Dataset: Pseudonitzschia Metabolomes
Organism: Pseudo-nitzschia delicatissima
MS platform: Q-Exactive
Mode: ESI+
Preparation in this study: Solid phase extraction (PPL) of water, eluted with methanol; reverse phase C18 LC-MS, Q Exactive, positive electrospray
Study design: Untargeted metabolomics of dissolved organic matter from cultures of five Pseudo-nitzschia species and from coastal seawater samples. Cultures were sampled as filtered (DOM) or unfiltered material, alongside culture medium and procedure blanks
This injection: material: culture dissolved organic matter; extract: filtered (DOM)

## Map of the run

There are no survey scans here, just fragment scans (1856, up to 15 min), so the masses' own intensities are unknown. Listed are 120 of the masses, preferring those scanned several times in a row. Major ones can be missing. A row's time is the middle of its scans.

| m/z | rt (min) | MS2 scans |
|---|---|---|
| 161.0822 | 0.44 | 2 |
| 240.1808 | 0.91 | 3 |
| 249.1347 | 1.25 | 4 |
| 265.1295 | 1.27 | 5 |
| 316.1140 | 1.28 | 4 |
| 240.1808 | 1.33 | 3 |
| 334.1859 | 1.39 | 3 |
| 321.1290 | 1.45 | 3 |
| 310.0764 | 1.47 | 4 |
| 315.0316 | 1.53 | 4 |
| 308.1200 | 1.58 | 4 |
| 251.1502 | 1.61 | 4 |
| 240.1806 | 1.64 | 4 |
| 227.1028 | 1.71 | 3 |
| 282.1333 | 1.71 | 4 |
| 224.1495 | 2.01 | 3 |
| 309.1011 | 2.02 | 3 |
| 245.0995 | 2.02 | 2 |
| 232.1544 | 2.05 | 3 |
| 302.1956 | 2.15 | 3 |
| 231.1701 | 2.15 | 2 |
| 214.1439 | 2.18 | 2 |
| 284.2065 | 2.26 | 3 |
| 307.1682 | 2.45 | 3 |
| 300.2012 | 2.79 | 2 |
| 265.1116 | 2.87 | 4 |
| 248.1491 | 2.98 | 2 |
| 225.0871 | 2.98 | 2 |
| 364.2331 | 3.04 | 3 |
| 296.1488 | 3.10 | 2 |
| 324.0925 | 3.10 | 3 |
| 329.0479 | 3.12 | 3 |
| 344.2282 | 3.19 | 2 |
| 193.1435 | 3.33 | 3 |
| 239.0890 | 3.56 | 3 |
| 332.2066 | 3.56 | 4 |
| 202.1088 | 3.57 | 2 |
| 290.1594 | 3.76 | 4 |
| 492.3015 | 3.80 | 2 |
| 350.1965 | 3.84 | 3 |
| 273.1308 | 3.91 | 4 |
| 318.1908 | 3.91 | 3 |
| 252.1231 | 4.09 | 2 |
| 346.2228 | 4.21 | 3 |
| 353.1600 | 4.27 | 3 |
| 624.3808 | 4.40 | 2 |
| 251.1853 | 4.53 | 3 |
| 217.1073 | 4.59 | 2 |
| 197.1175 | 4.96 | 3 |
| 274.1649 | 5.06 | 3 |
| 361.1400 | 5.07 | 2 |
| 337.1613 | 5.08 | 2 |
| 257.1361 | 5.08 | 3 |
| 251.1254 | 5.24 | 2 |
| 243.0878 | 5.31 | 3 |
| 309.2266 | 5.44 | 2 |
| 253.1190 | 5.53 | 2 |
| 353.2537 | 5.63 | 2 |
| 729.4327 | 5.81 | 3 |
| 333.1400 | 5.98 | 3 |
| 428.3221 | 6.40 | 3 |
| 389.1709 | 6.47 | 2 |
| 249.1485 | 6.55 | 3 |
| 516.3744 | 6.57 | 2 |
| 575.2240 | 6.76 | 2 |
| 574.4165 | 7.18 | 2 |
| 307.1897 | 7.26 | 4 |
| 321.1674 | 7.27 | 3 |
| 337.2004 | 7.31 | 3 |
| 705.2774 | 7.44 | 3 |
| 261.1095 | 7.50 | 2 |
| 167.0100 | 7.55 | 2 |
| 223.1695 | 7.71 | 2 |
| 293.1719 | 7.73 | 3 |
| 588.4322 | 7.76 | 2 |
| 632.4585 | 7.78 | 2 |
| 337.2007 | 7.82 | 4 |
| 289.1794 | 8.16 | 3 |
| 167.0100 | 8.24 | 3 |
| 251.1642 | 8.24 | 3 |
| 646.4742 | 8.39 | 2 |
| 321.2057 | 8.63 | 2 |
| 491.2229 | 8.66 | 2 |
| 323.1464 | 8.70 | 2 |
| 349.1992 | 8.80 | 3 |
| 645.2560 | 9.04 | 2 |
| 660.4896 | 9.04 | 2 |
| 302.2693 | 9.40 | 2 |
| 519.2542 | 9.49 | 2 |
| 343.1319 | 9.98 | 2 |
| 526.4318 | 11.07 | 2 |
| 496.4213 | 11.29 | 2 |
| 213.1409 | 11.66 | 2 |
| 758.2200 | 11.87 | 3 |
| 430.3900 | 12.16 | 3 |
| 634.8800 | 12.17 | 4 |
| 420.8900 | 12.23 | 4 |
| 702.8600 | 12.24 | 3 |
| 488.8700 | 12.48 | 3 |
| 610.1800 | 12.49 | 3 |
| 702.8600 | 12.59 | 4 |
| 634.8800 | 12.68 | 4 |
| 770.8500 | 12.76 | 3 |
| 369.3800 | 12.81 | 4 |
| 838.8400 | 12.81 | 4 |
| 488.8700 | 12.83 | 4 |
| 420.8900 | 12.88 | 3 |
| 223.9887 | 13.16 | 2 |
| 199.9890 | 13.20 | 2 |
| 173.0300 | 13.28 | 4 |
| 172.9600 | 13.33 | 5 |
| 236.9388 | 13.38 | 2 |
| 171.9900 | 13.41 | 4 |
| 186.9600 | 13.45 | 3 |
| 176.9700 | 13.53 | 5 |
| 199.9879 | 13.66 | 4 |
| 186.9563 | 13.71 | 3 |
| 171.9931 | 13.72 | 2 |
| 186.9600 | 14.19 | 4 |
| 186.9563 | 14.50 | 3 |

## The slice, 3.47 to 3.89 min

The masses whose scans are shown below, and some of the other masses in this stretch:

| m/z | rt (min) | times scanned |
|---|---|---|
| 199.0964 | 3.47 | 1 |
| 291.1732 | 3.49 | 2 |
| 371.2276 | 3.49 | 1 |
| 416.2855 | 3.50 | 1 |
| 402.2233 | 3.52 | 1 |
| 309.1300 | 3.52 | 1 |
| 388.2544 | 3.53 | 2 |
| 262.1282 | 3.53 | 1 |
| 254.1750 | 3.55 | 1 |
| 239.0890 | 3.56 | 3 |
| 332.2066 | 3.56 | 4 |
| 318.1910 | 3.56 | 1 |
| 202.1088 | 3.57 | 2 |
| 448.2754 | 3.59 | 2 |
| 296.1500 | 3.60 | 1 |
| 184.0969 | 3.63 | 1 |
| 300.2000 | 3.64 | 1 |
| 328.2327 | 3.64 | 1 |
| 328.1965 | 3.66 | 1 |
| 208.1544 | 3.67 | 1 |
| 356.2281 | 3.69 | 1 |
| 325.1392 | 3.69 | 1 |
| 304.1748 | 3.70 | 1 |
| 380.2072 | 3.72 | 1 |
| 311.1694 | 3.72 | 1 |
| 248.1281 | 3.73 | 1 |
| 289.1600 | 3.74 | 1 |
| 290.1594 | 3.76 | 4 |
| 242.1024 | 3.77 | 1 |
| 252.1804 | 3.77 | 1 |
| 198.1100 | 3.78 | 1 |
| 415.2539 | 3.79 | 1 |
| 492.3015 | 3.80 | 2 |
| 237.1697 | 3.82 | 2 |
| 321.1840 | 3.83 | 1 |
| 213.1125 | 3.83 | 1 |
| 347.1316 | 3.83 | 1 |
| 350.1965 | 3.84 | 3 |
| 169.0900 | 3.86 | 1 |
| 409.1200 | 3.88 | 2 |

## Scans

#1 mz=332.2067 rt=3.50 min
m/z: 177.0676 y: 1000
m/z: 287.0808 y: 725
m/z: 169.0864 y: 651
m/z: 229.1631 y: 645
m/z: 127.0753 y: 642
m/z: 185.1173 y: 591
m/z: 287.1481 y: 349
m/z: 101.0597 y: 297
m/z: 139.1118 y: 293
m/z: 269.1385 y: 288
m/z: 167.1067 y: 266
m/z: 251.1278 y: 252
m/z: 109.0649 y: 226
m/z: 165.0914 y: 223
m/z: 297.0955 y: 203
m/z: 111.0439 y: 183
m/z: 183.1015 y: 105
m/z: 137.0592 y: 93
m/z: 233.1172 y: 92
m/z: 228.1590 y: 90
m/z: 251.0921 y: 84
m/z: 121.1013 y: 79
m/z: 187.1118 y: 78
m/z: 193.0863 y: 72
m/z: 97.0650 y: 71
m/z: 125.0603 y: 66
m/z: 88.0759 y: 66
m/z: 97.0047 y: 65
Precursor loses C2H7N to 287.1481. Low-mass fragments fit 139.1118 C9H15O+, 125.0603 C7H9O2+, 121.1013 C9H13+, 109.0649 C7H9O+, 101.0597 C5H9O2+, 97.0650 C6H9O+, 88.0759 C4H10NO+.

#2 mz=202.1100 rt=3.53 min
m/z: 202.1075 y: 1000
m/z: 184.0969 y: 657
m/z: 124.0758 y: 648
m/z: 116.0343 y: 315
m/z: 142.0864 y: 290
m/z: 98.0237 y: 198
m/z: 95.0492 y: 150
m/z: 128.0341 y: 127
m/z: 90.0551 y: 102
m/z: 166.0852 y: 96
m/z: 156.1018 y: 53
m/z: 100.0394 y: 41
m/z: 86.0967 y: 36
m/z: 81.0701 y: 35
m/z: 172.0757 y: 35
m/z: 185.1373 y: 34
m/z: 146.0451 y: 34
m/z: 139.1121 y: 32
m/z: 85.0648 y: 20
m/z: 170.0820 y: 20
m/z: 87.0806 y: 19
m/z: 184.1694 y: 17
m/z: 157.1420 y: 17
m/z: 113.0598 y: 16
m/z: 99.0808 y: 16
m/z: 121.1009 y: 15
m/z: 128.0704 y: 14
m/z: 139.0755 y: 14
C9H16NO4+; most likely C9H15NO4 as [M+H]+. No structure assigned.
Peaks:
- 202.1075: precursor
- 184.0969: C9H14NO3+
- 156.1018: C8H14NO2+
- 146.0451: C5H8NO4+
- 142.0864: C7H12NO2+
- 128.0341: C5H6NO3+
- 124.0758: C7H10NO+
- 116.0343: C4H6NO3+
- 100.0394: C4H6NO2+
- 98.0237: C4H4NO2+
- 95.0492: C6H7O+
- 90.0551: C3H8NO2+
- 86.0967: C5H12N+
- 81.0701: C6H9+

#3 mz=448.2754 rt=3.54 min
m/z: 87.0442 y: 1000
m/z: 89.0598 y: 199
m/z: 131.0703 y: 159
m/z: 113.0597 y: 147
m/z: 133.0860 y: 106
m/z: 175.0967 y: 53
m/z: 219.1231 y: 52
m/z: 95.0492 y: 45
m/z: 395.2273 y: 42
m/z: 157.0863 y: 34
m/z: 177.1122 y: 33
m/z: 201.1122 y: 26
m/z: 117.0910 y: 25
Ion formula probably C18H42NO11+.
Peaks:
- 395.2273: C18H35O9+
- 219.1231: C10H19O5+
- 175.0967: C8H15O4+
- 133.0860: C6H13O3+
- 131.0703: C6H11O3+
- 113.0597: C6H9O2+
- 95.0492: C6H7O+
- 89.0598: C4H9O2+
- 87.0442: C4H7O2+

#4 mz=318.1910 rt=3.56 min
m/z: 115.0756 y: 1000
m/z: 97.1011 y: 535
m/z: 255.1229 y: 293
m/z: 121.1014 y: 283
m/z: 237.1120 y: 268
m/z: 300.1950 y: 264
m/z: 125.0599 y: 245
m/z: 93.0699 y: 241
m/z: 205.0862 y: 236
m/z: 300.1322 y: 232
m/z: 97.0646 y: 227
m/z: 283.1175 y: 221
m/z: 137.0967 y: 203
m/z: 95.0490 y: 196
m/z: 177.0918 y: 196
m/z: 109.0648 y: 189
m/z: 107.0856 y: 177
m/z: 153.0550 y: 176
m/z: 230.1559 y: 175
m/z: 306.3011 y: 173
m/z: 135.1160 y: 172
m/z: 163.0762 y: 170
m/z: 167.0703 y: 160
Ion formula probably C15H28NO6+. A better scan would help confirm this.
Peaks:
- 255.1229: C13H19O5+
- 237.1120: C13H17O4+
- 205.0862: C12H13O3+
- 167.0703: C9H11O3+
- 163.0762: C10H11O2+
- 153.0550: C8H9O3+
- 137.0967: C9H13O+
- 135.1160: C10H15+
- 125.0599: C7H9O2+
- 121.1014: C9H13+
- 115.0756: C6H11O2+
- 109.0648: C7H9O+
- 107.0856: C8H11+
- 97.1011: C7H13+
- 97.0646: C6H9O+
- 95.0490: C6H7O+
- 93.0699: C7H9+

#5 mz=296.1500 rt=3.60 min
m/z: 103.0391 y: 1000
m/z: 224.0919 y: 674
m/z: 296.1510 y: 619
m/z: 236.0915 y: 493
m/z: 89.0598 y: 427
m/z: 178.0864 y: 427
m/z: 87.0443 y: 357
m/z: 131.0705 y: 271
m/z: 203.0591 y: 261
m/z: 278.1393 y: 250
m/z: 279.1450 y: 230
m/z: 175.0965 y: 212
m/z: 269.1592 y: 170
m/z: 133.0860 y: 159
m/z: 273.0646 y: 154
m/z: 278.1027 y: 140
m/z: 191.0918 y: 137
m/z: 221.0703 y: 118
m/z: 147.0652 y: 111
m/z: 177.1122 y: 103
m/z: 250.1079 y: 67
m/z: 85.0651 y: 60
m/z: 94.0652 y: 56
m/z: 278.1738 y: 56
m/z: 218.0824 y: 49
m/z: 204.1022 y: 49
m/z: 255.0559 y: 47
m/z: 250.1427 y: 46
Ion formula C15H22NO5+; adduct and structure open. A better scan would help confirm this.
Peaks:
- 296.1510: precursor
- 278.1393: C15H20NO4+
- 250.1079: C13H16NO4+
- 236.0915: C12H14NO4+
- 224.0919: C11H14NO4+
- 218.0824: C12H12NO3+
- 204.1022: C12H14NO2+
- 191.0918: C8H15O5+
- 178.0864: C10H12NO2+
- 177.1122: C8H17O4+
- 175.0965: C8H15O4+
- 147.0652: C6H11O4+
- 133.0860: C6H13O3+
- 131.0705: C6H11O3+
- 103.0391: C4H7O3+
- 94.0652: C6H8N+
- 89.0598: C4H9O2+
- 87.0443: C4H7O2+
- 85.0651: C5H9O+

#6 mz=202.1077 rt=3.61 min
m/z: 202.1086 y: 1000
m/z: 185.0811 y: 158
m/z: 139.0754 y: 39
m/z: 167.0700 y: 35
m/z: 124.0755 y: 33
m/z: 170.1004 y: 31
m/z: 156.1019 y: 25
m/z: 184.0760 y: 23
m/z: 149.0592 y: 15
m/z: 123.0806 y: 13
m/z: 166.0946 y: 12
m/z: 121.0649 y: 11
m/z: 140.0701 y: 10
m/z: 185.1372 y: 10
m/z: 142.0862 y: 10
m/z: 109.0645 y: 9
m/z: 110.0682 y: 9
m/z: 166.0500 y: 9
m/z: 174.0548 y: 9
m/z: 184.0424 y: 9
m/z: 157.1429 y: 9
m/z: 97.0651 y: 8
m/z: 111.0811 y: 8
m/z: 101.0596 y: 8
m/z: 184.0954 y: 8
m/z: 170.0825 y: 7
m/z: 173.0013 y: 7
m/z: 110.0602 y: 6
Ion formula C9H16NO4+; adduct and structure open.
Peaks:
- 202.1086: precursor
- 185.0811: C9H13O4+
- 167.0700: C9H11O3+
- 156.1019: C8H14NO2+
- 149.0592: C9H9O2+
- 142.0862: C7H12NO2+
- 140.0701: C7H10NO2+
- 139.0754: C8H11O2+
- 124.0755: C7H10NO+
- 123.0806: C8H11O+
- 121.0649: C8H9O+
- 111.0811: C7H11O+
- 110.0602: C6H8NO+
- 109.0645: C7H9O+
- 101.0596: C5H9O2+
- 97.0651: C6H9O+

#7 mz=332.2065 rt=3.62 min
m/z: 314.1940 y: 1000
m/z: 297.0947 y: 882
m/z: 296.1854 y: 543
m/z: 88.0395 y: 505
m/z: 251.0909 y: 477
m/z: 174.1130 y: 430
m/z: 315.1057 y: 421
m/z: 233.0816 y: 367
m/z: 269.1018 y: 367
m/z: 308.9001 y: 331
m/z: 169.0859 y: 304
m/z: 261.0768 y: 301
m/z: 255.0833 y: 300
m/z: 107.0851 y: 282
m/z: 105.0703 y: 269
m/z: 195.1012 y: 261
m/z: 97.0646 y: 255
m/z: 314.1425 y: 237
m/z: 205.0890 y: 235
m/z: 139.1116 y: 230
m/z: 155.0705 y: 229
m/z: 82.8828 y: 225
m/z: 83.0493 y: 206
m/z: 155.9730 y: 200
Ion formula probably C16H30NO6+. A better scan would help confirm this.

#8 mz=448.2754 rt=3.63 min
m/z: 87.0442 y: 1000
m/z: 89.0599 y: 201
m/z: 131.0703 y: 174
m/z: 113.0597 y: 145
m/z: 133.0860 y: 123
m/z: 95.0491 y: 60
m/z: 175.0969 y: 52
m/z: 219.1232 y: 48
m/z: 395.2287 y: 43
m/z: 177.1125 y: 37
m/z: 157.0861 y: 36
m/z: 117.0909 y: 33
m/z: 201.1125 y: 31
Ion formula probably C18H42NO11+.
Peaks:
- 395.2287: C18H35O9+
- 219.1232: C10H19O5+
- 175.0969: C8H15O4+
- 133.0860: C6H13O3+
- 131.0703: C6H11O3+
- 113.0597: C6H9O2+
- 95.0491: C6H7O+
- 89.0599: C4H9O2+
- 87.0442: C4H7O2+

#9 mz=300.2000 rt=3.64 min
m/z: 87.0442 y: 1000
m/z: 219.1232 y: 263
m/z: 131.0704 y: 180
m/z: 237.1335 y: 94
[M+NH4]+ of C12H26O7; a weak lead is Hexaethylene glycol, OCCOCCOCCOCCOCCOCCO or something close to it.
Peaks:
- 237.1335: C10H21O6+
- 219.1232: C10H19O5+
- 131.0704: C6H11O3+
- 87.0442: C4H7O2+
Chance of each structure for C12H26O7 [M+NH4]+:
- Hexaethylene glycol, OCCOCCOCCOCCOCCOCCO, p=0.30
- other, p=0.70

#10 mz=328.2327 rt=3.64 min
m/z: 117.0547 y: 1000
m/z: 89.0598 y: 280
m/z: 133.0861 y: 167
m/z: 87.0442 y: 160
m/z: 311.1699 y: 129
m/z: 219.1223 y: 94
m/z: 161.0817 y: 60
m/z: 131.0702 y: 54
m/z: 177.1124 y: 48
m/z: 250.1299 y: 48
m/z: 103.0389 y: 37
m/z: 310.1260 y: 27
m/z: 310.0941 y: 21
Ion formula probably C14H34NO7+.
Peaks:
- 177.1124: C8H17O4+
- 161.0817: C7H13O4+
- 133.0861: C6H13O3+
- 131.0702: C6H11O3+
- 117.0547: C5H9O3+
- 89.0598: C4H9O2+
- 87.0442: C4H7O2+

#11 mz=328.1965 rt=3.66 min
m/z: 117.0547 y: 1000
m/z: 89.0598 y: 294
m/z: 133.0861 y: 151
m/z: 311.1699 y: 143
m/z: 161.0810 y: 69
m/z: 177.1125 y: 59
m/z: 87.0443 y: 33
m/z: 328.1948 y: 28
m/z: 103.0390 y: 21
Likely COC(=O)COCCOCCOCCOCCOCCO (C13H26O8, [M+NH4]+).
Peaks:
- 328.1948: precursor
- 311.1699: C13H27O8+
- 177.1125: C8H17O4+ from *CCOCCOCCOCCO
- 161.0810: C7H13O4+
- 133.0861: C6H13O3+ from *CCOCCOCCO
- 117.0547: C5H9O3+
- 89.0598: C4H9O2+ from *CCOCCO
Chance of each structure for C13H26O8 [M+NH4]+:
- COC(=O)COCCOCCOCCOCCOCCO, p=0.73
- other, p=0.27

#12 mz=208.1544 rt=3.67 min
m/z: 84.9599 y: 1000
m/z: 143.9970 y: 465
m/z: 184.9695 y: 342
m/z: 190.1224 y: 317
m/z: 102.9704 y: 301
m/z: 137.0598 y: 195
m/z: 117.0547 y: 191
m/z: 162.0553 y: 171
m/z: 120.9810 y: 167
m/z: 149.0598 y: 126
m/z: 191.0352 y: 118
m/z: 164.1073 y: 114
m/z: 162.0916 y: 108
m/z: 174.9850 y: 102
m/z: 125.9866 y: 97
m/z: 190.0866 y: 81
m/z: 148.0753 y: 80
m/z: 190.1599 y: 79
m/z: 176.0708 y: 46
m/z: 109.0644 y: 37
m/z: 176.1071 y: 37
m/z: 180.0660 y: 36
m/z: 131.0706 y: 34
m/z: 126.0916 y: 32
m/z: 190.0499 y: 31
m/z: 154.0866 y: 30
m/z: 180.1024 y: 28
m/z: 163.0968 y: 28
Ion formula probably C9H22NO4+. The call may need more than this one scan. Some main peaks are unassigned, so the spectrum may be mixed.

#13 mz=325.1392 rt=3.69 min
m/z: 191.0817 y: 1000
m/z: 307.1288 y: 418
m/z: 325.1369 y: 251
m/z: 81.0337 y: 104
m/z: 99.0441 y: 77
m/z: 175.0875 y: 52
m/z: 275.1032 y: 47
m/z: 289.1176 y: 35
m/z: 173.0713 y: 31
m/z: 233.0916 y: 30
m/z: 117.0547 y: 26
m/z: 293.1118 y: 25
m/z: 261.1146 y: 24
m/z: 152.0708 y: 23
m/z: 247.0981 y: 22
Likely Quinoxalinedione + 2Methyl +, Cc1cc2[nH]c(=O)c(=O)n(CC(O)C(O)C(O)CO)c2cc1C (C15H20N2O6, [M+H]+). Likely class: Diazanaphthalenes.
Peaks:
- 325.1369: precursor
- 307.1288: C15H19N2O5+
- 275.1032: C14H15N2O4+
- 191.0817: C10H11N2O2+ from *n1c(=O)c(=O)[nH]c2cc(C)c(C)cc21
- 175.0875: C10H11N2O+
- 99.0441: C5H7O2+
- 81.0337: C5H5O+
Chance of each structure for C15H20N2O6 [M+H]+:
- Quinoxalinedione + 2Methyl +, Cc1cc2[nH]c(=O)c(=O)n(CC(O)C(O)C(O)CO)c2cc1C, p=0.82
- other, p=0.18

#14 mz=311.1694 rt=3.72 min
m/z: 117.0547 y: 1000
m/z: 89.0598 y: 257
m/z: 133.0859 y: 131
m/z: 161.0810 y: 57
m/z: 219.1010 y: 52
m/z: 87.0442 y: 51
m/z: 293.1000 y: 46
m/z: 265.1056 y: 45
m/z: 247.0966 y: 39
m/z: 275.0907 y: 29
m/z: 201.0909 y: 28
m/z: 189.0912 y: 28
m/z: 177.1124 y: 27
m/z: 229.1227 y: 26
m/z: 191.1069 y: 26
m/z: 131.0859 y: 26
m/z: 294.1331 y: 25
Elutes with scan 11, and together they fit one molecule, C13H26O8, as [M+NH4]+ there and [M+H]+ here. [M+H]+ of C13H26O8; a weak lead is COC(=O)COCCOCCOCCOCCOCCO or something close to it.
Peaks:
- 161.0810: C7H13O4+
- 133.0859: C6H13O3+
- 117.0547: C5H9O3+
- 89.0598: C4H9O2+
- 87.0442: C4H7O2+
Chance of each structure for C13H26O8 [M+H]+:
- COC(=O)COCCOCCOCCOCCOCCO, p=0.21
- other, p=0.79

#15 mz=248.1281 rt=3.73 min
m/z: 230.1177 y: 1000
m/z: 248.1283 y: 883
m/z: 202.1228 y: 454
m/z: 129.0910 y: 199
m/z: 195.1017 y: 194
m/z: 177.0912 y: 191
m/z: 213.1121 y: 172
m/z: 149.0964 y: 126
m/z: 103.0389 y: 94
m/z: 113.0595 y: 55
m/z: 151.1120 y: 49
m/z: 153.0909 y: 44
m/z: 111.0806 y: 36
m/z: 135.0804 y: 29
C14H18NO3+; most likely C14H17NO3 as [M+H]+. No structure assigned.
Peaks:
- 248.1283: precursor
- 230.1177: C14H16NO2+
- 202.1228: C13H16NO+
- 195.1017: C11H15O3+
- 177.0912: C11H13O2+
- 153.0909: C9H13O2+
- 151.1120: C10H15O+
- 149.0964: C10H13O+
- 129.0910: C7H13O2+
- 113.0595: C6H9O2+
- 103.0389: C4H7O3+

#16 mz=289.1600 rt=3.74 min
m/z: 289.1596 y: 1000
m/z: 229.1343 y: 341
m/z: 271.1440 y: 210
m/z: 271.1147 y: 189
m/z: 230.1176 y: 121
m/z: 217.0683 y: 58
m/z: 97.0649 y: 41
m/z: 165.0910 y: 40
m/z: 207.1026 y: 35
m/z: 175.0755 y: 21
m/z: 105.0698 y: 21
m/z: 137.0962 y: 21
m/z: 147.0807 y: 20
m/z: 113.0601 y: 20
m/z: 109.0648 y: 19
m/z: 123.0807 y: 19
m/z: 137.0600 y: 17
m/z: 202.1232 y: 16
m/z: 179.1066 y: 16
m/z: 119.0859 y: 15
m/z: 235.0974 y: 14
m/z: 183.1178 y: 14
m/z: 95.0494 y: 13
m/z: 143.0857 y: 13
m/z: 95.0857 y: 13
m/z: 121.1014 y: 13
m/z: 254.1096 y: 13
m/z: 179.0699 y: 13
Low-mass fragments fit 137.0962 C9H13O+, 123.0807 C8H11O+, 113.0601 C6H9O2+, 109.0648 C7H9O+, 105.0698 C8H9+, 97.0649 C6H9O+.

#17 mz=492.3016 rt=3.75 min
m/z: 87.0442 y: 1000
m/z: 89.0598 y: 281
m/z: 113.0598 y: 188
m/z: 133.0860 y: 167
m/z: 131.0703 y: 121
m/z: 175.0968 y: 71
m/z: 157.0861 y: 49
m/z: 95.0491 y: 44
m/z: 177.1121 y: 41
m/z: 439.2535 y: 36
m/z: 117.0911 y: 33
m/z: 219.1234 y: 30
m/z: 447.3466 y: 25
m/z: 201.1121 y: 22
[M+NH4]+ of C20H42O12; a weak lead is OCCOCCOCCOCCOCCOOCCOCCOCCOCCOCCO or something close to it. Likely class: Organooxygen compounds.
Peaks:
- 177.1121: C8H17O4+
- 175.0968: C8H15O4+
- 157.0861: C8H13O3+
- 133.0860: C6H13O3+
- 131.0703: C6H11O3+
- 113.0598: C6H9O2+
- 95.0491: C6H7O+
- 89.0598: C4H9O2+
- 87.0442: C4H7O2+
Chance of each structure for C20H42O12 [M+NH4]+:
- OCCOCCOCCOCCOCCOOCCOCCOCCOCCOCCO, p=0.20
- other, p=0.80

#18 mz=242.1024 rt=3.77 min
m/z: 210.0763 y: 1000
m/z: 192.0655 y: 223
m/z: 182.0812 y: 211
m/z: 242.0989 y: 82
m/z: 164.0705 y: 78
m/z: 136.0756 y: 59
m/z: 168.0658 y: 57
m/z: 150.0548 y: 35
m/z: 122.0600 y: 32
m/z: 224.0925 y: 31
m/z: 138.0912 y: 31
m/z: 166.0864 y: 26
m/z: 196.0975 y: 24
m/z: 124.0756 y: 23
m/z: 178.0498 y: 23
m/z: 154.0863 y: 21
C11H16NO5+; most likely C11H15NO5 as [M+H]+. No structure assigned.
Peaks:
- 210.0763: C10H12NO4+
- 192.0655: C10H10NO3+
- 182.0812: C9H12NO3+
- 168.0658: C8H10NO3+
- 164.0705: C9H10NO2+
- 136.0756: C8H10NO+

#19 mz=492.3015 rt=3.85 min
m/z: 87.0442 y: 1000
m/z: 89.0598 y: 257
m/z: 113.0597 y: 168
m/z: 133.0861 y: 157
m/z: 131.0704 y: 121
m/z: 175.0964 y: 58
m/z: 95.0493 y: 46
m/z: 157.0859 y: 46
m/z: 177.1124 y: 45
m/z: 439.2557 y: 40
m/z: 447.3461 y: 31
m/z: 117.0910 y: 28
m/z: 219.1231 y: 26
[M+NH4]+ of C20H42O12; a weak lead is OCCOCCOCCOCCOCCOOCCOCCOCCOCCOCCO or something close to it. Likely class: Organooxygen compounds.
Peaks:
- 177.1124: C8H17O4+
- 175.0964: C8H15O4+
- 157.0859: C8H13O3+
- 133.0861: C6H13O3+
- 131.0704: C6H11O3+
- 113.0597: C6H9O2+
- 95.0493: C6H7O+
- 89.0598: C4H9O2+
- 87.0442: C4H7O2+
Chance of each structure for C20H42O12 [M+NH4]+:
- OCCOCCOCCOCCOCCOOCCOCCOCCOCCOCCO, p=0.20
- other, p=0.80

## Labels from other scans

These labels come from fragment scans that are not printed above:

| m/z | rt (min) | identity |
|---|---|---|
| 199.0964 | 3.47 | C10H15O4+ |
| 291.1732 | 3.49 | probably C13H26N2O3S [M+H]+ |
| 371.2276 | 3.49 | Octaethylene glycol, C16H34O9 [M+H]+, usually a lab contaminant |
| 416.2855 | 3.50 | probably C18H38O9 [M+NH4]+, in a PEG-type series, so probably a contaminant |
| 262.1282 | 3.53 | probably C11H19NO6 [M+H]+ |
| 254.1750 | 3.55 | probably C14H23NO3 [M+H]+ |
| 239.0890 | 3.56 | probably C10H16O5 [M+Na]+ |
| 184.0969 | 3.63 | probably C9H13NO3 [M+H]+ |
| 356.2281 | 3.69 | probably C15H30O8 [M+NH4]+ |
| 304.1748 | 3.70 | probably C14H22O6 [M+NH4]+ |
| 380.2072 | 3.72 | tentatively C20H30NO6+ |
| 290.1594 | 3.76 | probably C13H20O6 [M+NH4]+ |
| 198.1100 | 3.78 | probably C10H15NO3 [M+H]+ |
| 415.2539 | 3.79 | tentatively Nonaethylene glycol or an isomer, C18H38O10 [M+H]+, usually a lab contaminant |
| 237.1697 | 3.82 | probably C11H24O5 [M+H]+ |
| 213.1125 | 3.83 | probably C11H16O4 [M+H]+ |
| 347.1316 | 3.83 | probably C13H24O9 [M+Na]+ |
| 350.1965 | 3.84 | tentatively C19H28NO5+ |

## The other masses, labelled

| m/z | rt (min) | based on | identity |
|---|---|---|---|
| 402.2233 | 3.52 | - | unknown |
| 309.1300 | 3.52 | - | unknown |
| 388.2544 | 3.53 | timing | probably [M+NH4]+ of the molecule that gives 371.2276 (Octaethylene glycol), usually a lab contaminant |
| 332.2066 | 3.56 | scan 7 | tentatively C16H30NO6+ |
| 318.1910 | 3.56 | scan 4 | tentatively C15H28NO6+ |
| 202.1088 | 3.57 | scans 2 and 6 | probably C9H15NO4 [M+H]+ |
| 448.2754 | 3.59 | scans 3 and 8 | tentatively C18H42NO11+, in a PEG-type series, so probably a contaminant |
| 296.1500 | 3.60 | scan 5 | probably C15H22NO5+ |
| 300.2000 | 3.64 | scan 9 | tentatively Hexaethylene glycol or an isomer, C12H26O7 [M+NH4]+, usually a lab contaminant |
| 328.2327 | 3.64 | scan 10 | tentatively C14H34NO7+, in a PEG-type series, so probably a contaminant |
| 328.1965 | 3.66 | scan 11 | likely COC(=O)COCCOCCOCCOCCOCCO, C13H26O8 [M+NH4]+, usually a lab contaminant |
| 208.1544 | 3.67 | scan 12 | tentatively C9H22NO4+ (the spectrum may be mixed) |
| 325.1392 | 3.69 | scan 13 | likely Quinoxalinedione + 2Methyl +, C15H20N2O6 [M+H]+ |
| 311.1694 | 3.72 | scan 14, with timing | probably [M+H]+ of the molecule that gives 328.1965 (likely COC(=O)COCCOCCOCCOCCOCCO), usually a lab contaminant |
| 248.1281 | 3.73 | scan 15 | probably C14H17NO3 [M+H]+ |
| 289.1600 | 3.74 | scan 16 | unknown |
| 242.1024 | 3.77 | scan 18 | probably C11H15NO5 [M+H]+ |
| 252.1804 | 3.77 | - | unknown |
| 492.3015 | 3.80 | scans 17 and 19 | tentatively OCCOCCOCCOCCOCCOOCCOCCOCCOCCOCCO or an isomer, C20H42O12 [M+NH4]+, usually a lab contaminant |
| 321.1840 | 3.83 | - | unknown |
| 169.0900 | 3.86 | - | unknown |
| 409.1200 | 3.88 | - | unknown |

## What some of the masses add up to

- At 3.49 min, 2 masses probably come from one molecule, Octaethylene glycol (C16H34O9), usually a lab contaminant: 371.2276 [M+H]+ and 388.2544 [M+NH4]+.
- At 3.66 min, 2 masses probably come from one molecule, likely COC(=O)COCCOCCOCCOCCOCCO (C13H26O8), usually a lab contaminant: 328.1965 [M+NH4]+ and 311.1694 [M+H]+.